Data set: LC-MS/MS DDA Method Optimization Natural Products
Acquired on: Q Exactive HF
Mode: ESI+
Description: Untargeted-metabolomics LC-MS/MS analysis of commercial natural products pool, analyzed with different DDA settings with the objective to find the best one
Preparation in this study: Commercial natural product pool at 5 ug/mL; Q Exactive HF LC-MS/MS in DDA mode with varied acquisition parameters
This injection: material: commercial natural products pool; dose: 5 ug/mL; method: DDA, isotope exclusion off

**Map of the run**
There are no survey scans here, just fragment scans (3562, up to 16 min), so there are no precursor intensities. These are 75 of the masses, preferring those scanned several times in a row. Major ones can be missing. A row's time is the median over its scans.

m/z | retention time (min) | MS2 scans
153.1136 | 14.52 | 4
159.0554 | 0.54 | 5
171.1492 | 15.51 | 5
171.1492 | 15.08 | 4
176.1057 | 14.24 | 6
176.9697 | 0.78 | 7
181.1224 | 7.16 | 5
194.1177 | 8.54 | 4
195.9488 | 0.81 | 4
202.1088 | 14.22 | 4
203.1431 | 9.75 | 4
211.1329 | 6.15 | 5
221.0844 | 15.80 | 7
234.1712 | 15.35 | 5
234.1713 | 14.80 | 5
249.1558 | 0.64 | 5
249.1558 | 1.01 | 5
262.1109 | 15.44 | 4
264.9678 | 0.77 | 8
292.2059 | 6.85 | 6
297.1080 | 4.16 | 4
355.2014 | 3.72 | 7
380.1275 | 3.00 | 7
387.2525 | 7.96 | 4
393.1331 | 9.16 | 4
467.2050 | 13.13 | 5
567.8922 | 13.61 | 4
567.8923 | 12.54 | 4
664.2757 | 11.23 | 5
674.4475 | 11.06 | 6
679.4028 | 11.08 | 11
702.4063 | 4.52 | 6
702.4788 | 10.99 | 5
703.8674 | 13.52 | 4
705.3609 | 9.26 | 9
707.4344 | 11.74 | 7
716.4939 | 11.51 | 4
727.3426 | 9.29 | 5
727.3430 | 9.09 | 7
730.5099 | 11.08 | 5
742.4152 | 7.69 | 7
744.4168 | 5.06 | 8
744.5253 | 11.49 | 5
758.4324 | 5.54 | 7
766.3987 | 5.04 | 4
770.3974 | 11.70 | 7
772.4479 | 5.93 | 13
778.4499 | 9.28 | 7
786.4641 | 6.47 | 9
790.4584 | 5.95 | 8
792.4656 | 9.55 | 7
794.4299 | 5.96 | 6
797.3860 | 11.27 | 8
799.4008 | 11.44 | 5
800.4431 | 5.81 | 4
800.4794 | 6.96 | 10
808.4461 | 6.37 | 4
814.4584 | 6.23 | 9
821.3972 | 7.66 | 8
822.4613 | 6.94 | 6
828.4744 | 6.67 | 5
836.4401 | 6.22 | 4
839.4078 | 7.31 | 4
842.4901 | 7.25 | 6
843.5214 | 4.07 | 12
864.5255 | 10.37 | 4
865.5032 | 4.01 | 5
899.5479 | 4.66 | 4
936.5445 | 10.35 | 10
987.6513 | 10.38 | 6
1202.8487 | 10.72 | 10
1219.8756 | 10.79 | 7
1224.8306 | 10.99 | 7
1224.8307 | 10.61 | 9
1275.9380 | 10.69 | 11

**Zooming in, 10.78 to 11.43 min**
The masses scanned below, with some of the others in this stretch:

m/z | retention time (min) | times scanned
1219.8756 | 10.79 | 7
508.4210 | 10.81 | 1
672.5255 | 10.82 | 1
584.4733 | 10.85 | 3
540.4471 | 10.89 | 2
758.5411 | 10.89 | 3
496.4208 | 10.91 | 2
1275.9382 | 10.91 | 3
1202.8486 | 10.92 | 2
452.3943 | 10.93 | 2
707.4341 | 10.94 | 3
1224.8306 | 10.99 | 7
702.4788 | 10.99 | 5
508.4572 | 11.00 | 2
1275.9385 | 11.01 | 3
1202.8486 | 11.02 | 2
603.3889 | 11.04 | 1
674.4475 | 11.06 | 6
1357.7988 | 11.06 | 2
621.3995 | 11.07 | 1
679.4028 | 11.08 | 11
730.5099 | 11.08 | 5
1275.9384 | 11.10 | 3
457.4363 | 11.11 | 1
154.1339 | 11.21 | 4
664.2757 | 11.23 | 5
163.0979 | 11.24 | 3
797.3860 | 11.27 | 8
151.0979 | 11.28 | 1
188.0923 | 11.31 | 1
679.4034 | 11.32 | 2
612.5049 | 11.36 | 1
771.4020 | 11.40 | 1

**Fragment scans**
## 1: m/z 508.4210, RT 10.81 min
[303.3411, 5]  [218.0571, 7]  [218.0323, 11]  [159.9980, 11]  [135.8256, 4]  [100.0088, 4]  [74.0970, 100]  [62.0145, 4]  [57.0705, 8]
Best ion formula, uncertain: C27H58NO7+. Another ion of the same compound would help confirm this. Confidence 0.73.
Peak formulas, by exact mass:
m/z 74.0970 C4H12N+
m/z 57.0705 C4H9+

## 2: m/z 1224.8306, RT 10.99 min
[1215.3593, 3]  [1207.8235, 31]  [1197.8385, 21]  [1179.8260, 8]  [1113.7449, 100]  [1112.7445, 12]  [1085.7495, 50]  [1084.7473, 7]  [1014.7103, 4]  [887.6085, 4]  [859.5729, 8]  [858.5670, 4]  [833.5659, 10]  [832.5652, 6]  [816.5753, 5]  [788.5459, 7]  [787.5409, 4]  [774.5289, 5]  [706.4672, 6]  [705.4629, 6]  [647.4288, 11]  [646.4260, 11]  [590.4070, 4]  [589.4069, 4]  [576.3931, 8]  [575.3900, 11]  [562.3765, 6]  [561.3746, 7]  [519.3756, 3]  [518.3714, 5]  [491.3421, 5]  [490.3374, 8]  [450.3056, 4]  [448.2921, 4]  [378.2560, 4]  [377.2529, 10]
Likely formula C62H111N11O12 ([M+Na]+, ion C62H111N11NaO12+). Confidence 0.97.
Peak formulas, by exact mass:
m/z 1084.7473 C54H99N11NaO10+
Candidates for C62H111N11O12 [M+Na]+, with the chance of each:
CC=CCC(C)C(O)C1C(=O)NC(CC)C(=O)N(C)CC(=O)N(C)C(C(C)CC)C(=O)NC(C(C)C)C(=O)N(C)C(CC(C)C)C(=O)NC(C)C(=O)NC(C)C(=O)N(C)C(CC(C)C)C(=O)N(C)C(CC(C)C)C(=O)N(C)C(C(C)C)C(=O)N1C, p=0.06
CC=CCC(C)C(O)C1C(=O)NC(CC)C(=O)N(C)CC(=O)N(CC)C(C(C)C)C(=O)NC(C(C)C)C(=O)N(C)C(CC(C)C)C(=O)NC(C)C(=O)NC(C)C(=O)N(C)C(CC(C)C)C(=O)N(C)C(CC(C)C)C(=O)N(C)C(C(C)C)C(=O)N1C, p=0.05
CC=CCC(C)C(O)C1C(=O)NC(CC)C(=O)N(C)CC(=O)N(C)C(CC(C)C)C(=O)NC(C(C)C)C(=O)N(C)C(CC(C)C)C(=O)NC(C)C(=O)NC(C)C(=O)N(C)C(CC(C)C)C(=O)N(CC)C(C(C)C)C(=O)N(C)C(C(C)C)C(=O)N1C, p=0.04
CC=CCC(C)C(O)C1C(=O)NCCCC(=O)N(C)CC(=O)N(C)C(CC(C)C)C(=O)NC(C(C)C)C(=O)N(C)C(CC(C)C)C(=O)NC(C)C(=O)NC(C)C(=O)N(C)C(CC(C)C)C(=O)N(C)C(CC(C)C)C(=O)N(C)C(C(C)C)C(=O)N1C, p=0.04
other, p=0.81

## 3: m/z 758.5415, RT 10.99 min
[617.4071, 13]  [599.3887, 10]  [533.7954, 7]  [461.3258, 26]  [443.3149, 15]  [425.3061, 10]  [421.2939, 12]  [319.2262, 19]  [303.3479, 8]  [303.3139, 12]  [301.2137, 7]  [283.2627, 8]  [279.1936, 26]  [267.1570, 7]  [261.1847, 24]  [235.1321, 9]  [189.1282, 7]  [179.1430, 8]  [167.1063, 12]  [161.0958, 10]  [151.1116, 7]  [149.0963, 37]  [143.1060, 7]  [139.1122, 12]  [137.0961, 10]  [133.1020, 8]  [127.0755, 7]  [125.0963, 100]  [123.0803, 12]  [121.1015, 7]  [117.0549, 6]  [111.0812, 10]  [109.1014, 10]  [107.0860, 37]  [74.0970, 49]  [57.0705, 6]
The ion is C41H76NO11+. Confidence 0.98.
Peak formulas, by exact mass:
m/z 283.2627 C18H35O2+
m/z 261.1847 C17H25O2+
m/z 189.1282 C13H17O+
m/z 179.1430 C12H19O+
m/z 167.1063 C10H15O2+
m/z 161.0958 C11H13O+
m/z 151.1116 C10H15O+
m/z 149.0963 C10H13O+
m/z 143.1060 C8H15O2+
m/z 139.1122 C9H15O+
m/z 137.0961 C9H13O+
m/z 133.1020 C10H13+
m/z 127.0755 C7H11O2+
m/z 125.0963 C8H13O+
m/z 123.0803 C8H11O+
m/z 121.1015 C9H13+
m/z 117.0549 C5H9O3+
m/z 111.0812 C7H11O+
m/z 109.1014 C8H13+
m/z 107.0860 C8H11+
m/z 57.0705 C4H9+

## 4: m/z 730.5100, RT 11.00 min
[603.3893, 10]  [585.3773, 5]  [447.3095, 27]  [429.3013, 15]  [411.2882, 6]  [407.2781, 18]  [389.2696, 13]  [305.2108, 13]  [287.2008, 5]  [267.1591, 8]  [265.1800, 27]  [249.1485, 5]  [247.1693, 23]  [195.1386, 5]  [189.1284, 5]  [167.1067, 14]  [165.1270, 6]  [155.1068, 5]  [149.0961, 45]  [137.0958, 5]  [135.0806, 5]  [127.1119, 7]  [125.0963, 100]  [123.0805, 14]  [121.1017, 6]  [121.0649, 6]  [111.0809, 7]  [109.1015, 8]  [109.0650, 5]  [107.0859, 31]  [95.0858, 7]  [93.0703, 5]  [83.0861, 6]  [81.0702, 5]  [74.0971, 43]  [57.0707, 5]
The ion is C39H72NO11+. Confidence 0.95.
Peak formulas, by exact mass:
m/z 389.2696 C24H37O4+
m/z 305.2108 C19H29O3+
m/z 287.2008 C19H27O2+
m/z 267.1591 C15H23O4+
m/z 265.1800 C16H25O3+
m/z 249.1485 C15H21O3+
m/z 247.1693 C16H23O2+
m/z 195.1386 C12H19O2+
m/z 189.1284 C13H17O+
m/z 167.1067 C10H15O2+
m/z 165.1270 C11H17O+
m/z 155.1068 C9H15O2+
m/z 149.0961 C10H13O+
m/z 137.0958 C9H13O+
m/z 135.0806 C9H11O+
m/z 127.1119 C8H15O+
m/z 125.0963 C8H13O+
m/z 123.0805 C8H11O+
m/z 121.1017 C9H13+
m/z 121.0649 C8H9O+
m/z 111.0809 C7H11O+
m/z 109.1015 C8H13+
m/z 109.0650 C7H9O+
m/z 107.0859 C8H11+
m/z 95.0858 C7H11+
m/z 93.0703 C7H9+
m/z 83.0861 C6H11+
m/z 81.0702 C6H9+
m/z 57.0707 C4H9+

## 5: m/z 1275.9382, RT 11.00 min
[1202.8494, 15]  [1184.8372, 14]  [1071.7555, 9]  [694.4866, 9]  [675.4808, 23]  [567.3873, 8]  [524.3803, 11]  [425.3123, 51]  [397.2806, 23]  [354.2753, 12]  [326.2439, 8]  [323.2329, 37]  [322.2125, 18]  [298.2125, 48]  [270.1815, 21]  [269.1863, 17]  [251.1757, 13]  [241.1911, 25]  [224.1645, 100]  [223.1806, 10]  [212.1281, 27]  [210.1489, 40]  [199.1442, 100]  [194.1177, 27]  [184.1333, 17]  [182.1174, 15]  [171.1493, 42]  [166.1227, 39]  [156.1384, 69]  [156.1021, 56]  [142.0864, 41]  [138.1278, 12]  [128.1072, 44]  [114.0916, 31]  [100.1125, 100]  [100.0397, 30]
The ion is C66H123N12O12+. Confidence 0.91.
Peak formulas, by exact mass:
m/z 1202.8494 C62H112N11O12+ loss of C4H11N
m/z 354.2753 C19H36N3O3+
m/z 326.2439 C17H32N3O3+
m/z 323.2329 C18H31N2O3+
m/z 322.2125 C17H28N3O3+
m/z 298.2125 C15H28N3O3+
m/z 270.1815 C13H24N3O3+
m/z 269.1863 C14H25N2O3+
m/z 251.1757 C14H23N2O2+
m/z 241.1911 C13H25N2O2+
m/z 224.1645 C13H22NO2+
m/z 223.1806 C13H23N2O+
m/z 212.1281 C11H18NO3+
m/z 210.1489 C12H20NO2+
m/z 199.1442 C10H19N2O2+
m/z 194.1177 C11H16NO2+
m/z 184.1333 C10H18NO2+
m/z 182.1174 C10H16NO2+
m/z 171.1493 C9H19N2O+
m/z 166.1227 C10H16NO+
m/z 156.1384 C9H18NO+
m/z 156.1021 C8H14NO2+
m/z 142.0864 C7H12NO2+
m/z 138.1278 C9H16N+
m/z 128.1072 C7H14NO+
m/z 114.0916 C6H12NO+
m/z 100.1125 C6H14N+
m/z 100.0397 C4H6NO2+

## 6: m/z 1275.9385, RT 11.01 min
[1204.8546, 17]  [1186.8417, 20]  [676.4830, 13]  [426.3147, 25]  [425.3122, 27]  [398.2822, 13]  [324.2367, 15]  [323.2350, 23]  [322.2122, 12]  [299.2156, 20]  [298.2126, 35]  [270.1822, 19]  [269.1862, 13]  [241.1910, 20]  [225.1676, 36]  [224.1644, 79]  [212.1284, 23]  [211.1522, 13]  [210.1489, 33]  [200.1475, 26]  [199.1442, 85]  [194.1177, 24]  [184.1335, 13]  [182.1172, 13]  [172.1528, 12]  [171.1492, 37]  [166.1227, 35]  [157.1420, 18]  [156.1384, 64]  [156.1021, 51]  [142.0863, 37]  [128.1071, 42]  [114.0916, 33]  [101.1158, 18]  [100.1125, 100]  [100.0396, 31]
The ion is C66H123N12O12+. Confidence 0.91.
Peak formulas, by exact mass:
m/z 1204.8546 C61H112N12O12+•
m/z 1186.8417 C63H112N9O12+ loss of C3H11N3
m/z 426.3147 C15H40N9O5+
m/z 398.2822 C26H38O3+•
m/z 324.2367 C11H30N7O4+
m/z 323.2350 C21H29N3+•
m/z 322.2122 C17H28N3O3+
m/z 299.2156 C8H27N8O4+
m/z 298.2126 C15H28N3O3+
m/z 270.1822 C13H24N3O3+
m/z 269.1862 C14H25N2O3+
m/z 241.1910 C13H25N2O2+
m/z 224.1644 C13H22NO2+
m/z 212.1284 C11H18NO3+
m/z 210.1489 C12H20NO2+
m/z 199.1442 C10H19N2O2+
m/z 194.1177 C11H16NO2+
m/z 184.1335 C10H18NO2+
m/z 182.1172 C10H16NO2+
m/z 171.1492 C9H19N2O+
m/z 166.1227 C10H16NO+
m/z 156.1384 C9H18NO+
m/z 156.1021 C8H14NO2+
m/z 142.0863 C7H12NO2+
m/z 128.1071 C7H14NO+
m/z 114.0916 C6H12NO+
m/z 100.1125 C6H14N+
m/z 100.0396 C4H6NO2+

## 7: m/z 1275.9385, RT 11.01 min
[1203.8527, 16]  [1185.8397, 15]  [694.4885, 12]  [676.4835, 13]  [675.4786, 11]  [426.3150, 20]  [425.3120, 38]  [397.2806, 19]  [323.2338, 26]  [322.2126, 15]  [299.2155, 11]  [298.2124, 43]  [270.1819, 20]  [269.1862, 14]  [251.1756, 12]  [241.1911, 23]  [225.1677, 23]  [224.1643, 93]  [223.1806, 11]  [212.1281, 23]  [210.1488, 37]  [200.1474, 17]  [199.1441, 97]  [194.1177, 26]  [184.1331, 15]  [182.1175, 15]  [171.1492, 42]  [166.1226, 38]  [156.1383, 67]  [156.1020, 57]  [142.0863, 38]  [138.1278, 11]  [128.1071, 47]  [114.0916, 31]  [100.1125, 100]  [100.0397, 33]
The ion is C66H123N12O12+. Confidence 0.91.
Peak formulas, by exact mass:
m/z 1185.8397 C63H111N9O12+•
m/z 323.2338 C18H31N2O3+
m/z 322.2126 C17H28N3O3+
m/z 298.2124 C15H28N3O3+
m/z 270.1819 C13H24N3O3+
m/z 269.1862 C14H25N2O3+
m/z 251.1756 C14H23N2O2+
m/z 241.1911 C13H25N2O2+
m/z 224.1643 C13H22NO2+
m/z 223.1806 C13H23N2O+
m/z 212.1281 C11H18NO3+
m/z 210.1488 C12H20NO2+
m/z 199.1441 C10H19N2O2+
m/z 194.1177 C11H16NO2+
m/z 184.1331 C10H18NO2+
m/z 182.1175 C10H16NO2+
m/z 171.1492 C9H19N2O+
m/z 166.1226 C10H16NO+
m/z 156.1383 C9H18NO+
m/z 156.1020 C8H14NO2+
m/z 142.0863 C7H12NO2+
m/z 138.1278 C9H16N+
m/z 128.1071 C7H14NO+
m/z 114.0916 C6H12NO+
m/z 100.1125 C6H14N+
m/z 100.0397 C4H6NO2+

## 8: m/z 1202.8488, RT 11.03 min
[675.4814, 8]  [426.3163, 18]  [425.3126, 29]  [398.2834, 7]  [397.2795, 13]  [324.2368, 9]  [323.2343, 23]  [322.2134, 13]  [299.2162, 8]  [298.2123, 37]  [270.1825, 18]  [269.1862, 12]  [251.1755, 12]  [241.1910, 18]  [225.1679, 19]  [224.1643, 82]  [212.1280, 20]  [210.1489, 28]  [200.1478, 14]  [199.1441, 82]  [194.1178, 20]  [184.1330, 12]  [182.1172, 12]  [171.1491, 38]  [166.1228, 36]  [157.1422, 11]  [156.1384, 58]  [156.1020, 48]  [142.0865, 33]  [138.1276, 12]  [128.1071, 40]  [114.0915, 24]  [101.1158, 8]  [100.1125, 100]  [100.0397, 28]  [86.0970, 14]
Elutes with scan 2, and the two masses fit one molecule, C62H111N11O12, as [M+Na]+ there and [M+H]+ here. So this ion is probably C62H112N11O12+.
Peak formulas, by exact mass:
m/z 398.2834 C13H36N9O5+
m/z 323.2343 C18H31N2O3+
m/z 322.2134 C17H28N3O3+
m/z 298.2123 C15H28N3O3+
m/z 270.1825 C13H24N3O3+
m/z 269.1862 C14H25N2O3+
m/z 251.1755 C14H23N2O2+
m/z 241.1910 C13H25N2O2+
m/z 224.1643 C13H22NO2+
m/z 212.1280 C11H18NO3+
m/z 210.1489 C12H20NO2+
m/z 199.1441 C10H19N2O2+
m/z 194.1178 C11H16NO2+
m/z 184.1330 C10H18NO2+
m/z 182.1172 C10H16NO2+
m/z 171.1491 C9H19N2O+
m/z 166.1228 C10H16NO+
m/z 156.1384 C9H18NO+
m/z 156.1020 C8H14NO2+
m/z 142.0865 C7H12NO2+
m/z 138.1276 C9H16N+
m/z 128.1071 C7H14NO+
m/z 114.0915 C6H12NO+
m/z 100.1125 C6H14N+
m/z 100.0397 C4H6NO2+
m/z 86.0970 C5H12N+

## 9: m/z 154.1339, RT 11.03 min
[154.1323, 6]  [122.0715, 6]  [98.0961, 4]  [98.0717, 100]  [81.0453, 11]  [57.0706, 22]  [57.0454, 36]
Likely formula C8H15N3 ([M+H]+, ion C8H16N3+). Confidence 0.95.
Peak formulas, by exact mass:
m/z 154.1323 C8H16N3+ (precursor)
m/z 98.0717 C4H8N3+ loss of C4H8
m/z 81.0453 C4H5N2+ loss of C4H11N
m/z 57.0706 C4H9+ loss of C4H7N3
m/z 57.0454 C2H5N2+ loss of C6H11N

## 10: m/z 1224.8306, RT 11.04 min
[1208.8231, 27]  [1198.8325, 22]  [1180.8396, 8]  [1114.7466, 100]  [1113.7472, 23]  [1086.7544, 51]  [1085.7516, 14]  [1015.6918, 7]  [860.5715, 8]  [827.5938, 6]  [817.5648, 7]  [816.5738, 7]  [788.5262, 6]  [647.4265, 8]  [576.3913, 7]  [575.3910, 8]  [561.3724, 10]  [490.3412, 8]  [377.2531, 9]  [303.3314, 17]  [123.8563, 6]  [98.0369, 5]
Likely formula C62H111N11O12 ([M+Na]+, ion C62H111N11NaO12+). Confidence 0.91.
Peak formulas, by exact mass:
m/z 1198.8325 C61H111N10NaO12+•
m/z 1180.8396 C61H111N11NaO10+ loss of CO2
m/z 1114.7466 C56H101N9NaO12+

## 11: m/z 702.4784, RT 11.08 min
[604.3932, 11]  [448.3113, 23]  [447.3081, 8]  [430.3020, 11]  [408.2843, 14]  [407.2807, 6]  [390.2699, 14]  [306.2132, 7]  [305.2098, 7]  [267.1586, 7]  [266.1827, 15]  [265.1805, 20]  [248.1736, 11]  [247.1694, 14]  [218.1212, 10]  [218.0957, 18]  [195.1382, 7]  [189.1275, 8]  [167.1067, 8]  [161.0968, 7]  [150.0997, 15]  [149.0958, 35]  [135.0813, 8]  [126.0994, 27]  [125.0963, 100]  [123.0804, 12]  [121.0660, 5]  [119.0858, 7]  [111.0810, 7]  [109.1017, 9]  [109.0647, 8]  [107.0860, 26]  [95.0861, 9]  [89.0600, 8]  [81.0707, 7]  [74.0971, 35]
The ion is C37H68NO11+. Confidence 0.94. Class: Fatty Acyls.
Peak formulas, by exact mass:
m/z 407.2807 C24H39O5+
m/z 267.1586 C15H23O4+
m/z 265.1805 C16H25O3+
m/z 247.1694 C16H23O2+
m/z 195.1382 C12H19O2+
m/z 189.1275 C13H17O+
m/z 167.1067 C10H15O2+
m/z 161.0968 C11H13O+
m/z 149.0958 C10H13O+
m/z 135.0813 C9H11O+
m/z 125.0963 C8H13O+
m/z 123.0804 C8H11O+
m/z 119.0858 C9H11+
m/z 111.0810 C7H11O+
m/z 109.1017 C8H13+
m/z 109.0647 C7H9O+
m/z 107.0860 C8H11+
m/z 95.0861 C7H11+
m/z 81.0707 C6H9+

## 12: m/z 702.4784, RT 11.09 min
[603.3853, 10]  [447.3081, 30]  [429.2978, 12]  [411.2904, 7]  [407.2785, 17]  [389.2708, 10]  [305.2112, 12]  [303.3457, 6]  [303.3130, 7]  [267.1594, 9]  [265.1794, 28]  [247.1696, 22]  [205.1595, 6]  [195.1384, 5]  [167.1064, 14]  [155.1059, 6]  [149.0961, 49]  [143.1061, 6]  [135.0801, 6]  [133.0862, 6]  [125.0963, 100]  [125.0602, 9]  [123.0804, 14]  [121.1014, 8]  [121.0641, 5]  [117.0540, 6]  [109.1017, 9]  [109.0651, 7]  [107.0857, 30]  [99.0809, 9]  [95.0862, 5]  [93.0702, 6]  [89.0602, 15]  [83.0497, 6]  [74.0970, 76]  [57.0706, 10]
The ion is C37H68NO11+. Confidence 0.99. Class: Fatty Acyls.
Peak formulas, by exact mass:
m/z 305.2112 C19H29O3+
m/z 267.1594 C15H23O4+
m/z 265.1794 C16H25O3+
m/z 247.1696 C16H23O2+
m/z 205.1595 C14H21O+
m/z 195.1384 C12H19O2+
m/z 167.1064 C10H15O2+
m/z 155.1059 C9H15O2+
m/z 149.0961 C10H13O+
m/z 143.1061 C8H15O2+
m/z 135.0801 C9H11O+
m/z 125.0963 C8H13O+
m/z 125.0602 C7H9O2+
m/z 123.0804 C8H11O+
m/z 121.1014 C9H13+
m/z 121.0641 C8H9O+
m/z 117.0540 C5H9O3+
m/z 109.1017 C8H13+
m/z 109.0651 C7H9O+
m/z 107.0857 C8H11+
m/z 99.0809 C6H11O+
m/z 95.0862 C7H11+
m/z 93.0702 C7H9+
m/z 83.0497 C5H7O+
m/z 57.0706 C4H9+

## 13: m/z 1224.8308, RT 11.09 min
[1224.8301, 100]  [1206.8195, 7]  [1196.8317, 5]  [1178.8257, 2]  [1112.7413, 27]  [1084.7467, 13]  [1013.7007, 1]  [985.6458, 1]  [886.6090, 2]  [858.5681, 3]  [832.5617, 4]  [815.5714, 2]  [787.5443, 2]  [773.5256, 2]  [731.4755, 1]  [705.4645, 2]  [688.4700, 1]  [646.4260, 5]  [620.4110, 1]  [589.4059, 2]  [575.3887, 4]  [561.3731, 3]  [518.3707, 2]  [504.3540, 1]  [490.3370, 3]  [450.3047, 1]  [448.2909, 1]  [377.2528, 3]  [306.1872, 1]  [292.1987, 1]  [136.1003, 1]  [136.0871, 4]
Likely formula C62H111N11O12 ([M+Na]+, ion C62H111N11NaO12+). Confidence 1.00.
Peak formulas, by exact mass:
m/z 1224.8301 C62H111N11NaO12+ (precursor)
m/z 1206.8195 C62H109N11NaO11+ loss of H2O
m/z 1178.8257 C61H109N11NaO10+ loss of CH2O2
m/z 1112.7413 C55H99N11NaO11+
m/z 1084.7467 C54H99N11NaO10+
m/z 136.0871 C7H10N3+

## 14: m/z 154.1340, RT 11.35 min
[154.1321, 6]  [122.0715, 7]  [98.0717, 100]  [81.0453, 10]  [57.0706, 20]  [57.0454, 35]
Likely formula C8H15N3 ([M+H]+, ion C8H16N3+). Confidence 0.95.
Peak formulas, by exact mass:
m/z 98.0717 C4H8N3+ loss of C4H8
m/z 81.0453 C4H5N2+ loss of C4H11N
m/z 57.0706 C4H9+ loss of C4H7N3
m/z 57.0454 C2H5N2+ loss of C6H11N

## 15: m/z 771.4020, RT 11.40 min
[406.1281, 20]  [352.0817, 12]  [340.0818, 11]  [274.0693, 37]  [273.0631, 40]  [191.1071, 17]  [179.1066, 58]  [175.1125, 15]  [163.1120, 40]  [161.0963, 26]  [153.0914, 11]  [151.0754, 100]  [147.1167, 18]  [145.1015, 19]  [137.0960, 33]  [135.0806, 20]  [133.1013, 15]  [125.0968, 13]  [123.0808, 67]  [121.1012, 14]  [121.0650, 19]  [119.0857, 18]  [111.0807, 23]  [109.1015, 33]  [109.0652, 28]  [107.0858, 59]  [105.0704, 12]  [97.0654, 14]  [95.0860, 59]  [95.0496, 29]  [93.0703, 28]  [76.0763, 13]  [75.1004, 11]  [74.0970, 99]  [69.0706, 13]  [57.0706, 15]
Small ions: 163.1120 C11H15O+, 153.0914 C9H13O2+, 151.0754 C9H11O2+, 147.1167 C11H15+, 145.1015 C11H13+, 137.0960 C9H13O+, 135.0806 C9H11O+, 133.1013 C10H13+, 123.0808 C8H11O+, 121.1012 C9H13+, 121.0650 C8H9O+, 119.0857 C9H11+, 111.0807 C7H11O+, 109.1015 C8H13+, 109.0652 C7H9O+, 107.0858 C8H11+, 105.0704 C8H9+, 97.0654 C6H9O+, 95.0860 C7H11+, 95.0496 C6H7O+, 93.0703 C7H9+, 76.0763 C3H10NO+. Formula: undetermined. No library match.

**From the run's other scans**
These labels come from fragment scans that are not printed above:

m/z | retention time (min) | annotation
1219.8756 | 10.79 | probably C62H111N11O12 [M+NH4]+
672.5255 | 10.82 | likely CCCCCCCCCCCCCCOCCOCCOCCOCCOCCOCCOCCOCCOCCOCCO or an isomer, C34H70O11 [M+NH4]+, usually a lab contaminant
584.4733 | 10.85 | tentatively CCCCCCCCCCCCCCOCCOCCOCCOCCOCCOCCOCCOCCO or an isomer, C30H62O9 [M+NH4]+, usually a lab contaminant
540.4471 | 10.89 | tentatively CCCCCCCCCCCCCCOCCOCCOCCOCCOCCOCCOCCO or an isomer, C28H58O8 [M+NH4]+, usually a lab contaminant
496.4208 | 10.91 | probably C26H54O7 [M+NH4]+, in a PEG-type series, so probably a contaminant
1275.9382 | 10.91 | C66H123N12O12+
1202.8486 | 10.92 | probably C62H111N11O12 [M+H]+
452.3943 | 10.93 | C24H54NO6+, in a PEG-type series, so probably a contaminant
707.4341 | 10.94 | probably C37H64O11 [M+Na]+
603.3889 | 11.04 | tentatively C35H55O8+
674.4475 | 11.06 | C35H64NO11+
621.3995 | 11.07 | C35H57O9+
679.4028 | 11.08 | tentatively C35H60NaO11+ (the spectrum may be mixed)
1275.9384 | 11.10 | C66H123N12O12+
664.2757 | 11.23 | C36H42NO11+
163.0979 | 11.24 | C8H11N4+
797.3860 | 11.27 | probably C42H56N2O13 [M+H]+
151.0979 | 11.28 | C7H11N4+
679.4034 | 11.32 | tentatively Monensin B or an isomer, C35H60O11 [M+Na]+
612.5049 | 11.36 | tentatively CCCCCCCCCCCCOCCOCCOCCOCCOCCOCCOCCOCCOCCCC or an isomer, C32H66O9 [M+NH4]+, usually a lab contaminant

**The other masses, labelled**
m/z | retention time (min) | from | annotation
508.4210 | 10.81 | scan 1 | tentatively C27H58NO7+
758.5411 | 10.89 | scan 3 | C41H76NO11+
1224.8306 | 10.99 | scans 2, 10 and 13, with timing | probably [M+Na]+ of the molecule that gives 1202.8486 (C62H111N11O12)
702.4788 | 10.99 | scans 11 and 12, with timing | probably [M+NH4]+ of the molecule that gives 707.4341 (C37H64O11)
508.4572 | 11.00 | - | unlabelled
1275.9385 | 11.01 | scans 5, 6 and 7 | C66H123N12O12+
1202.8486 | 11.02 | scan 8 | probably C62H111N11O12 [M+H]+
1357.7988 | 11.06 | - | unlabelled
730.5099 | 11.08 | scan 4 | C39H72NO11+
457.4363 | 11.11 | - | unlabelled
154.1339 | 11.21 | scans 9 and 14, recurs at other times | probably C8H15N3 [M+H]+ (perhaps background, or a peak's tail)
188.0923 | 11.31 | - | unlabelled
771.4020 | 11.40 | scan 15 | unlabelled

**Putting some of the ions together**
- At 10.94 min, 2 masses probably come from one molecule, C37H64O11: 707.4341 [M+Na]+ and 702.4788 [M+NH4]+.
- At 11.02 min, 2 masses probably come from one molecule, C62H111N11O12: 1202.8486 [M+H]+ and 1224.8306 [M+Na]+.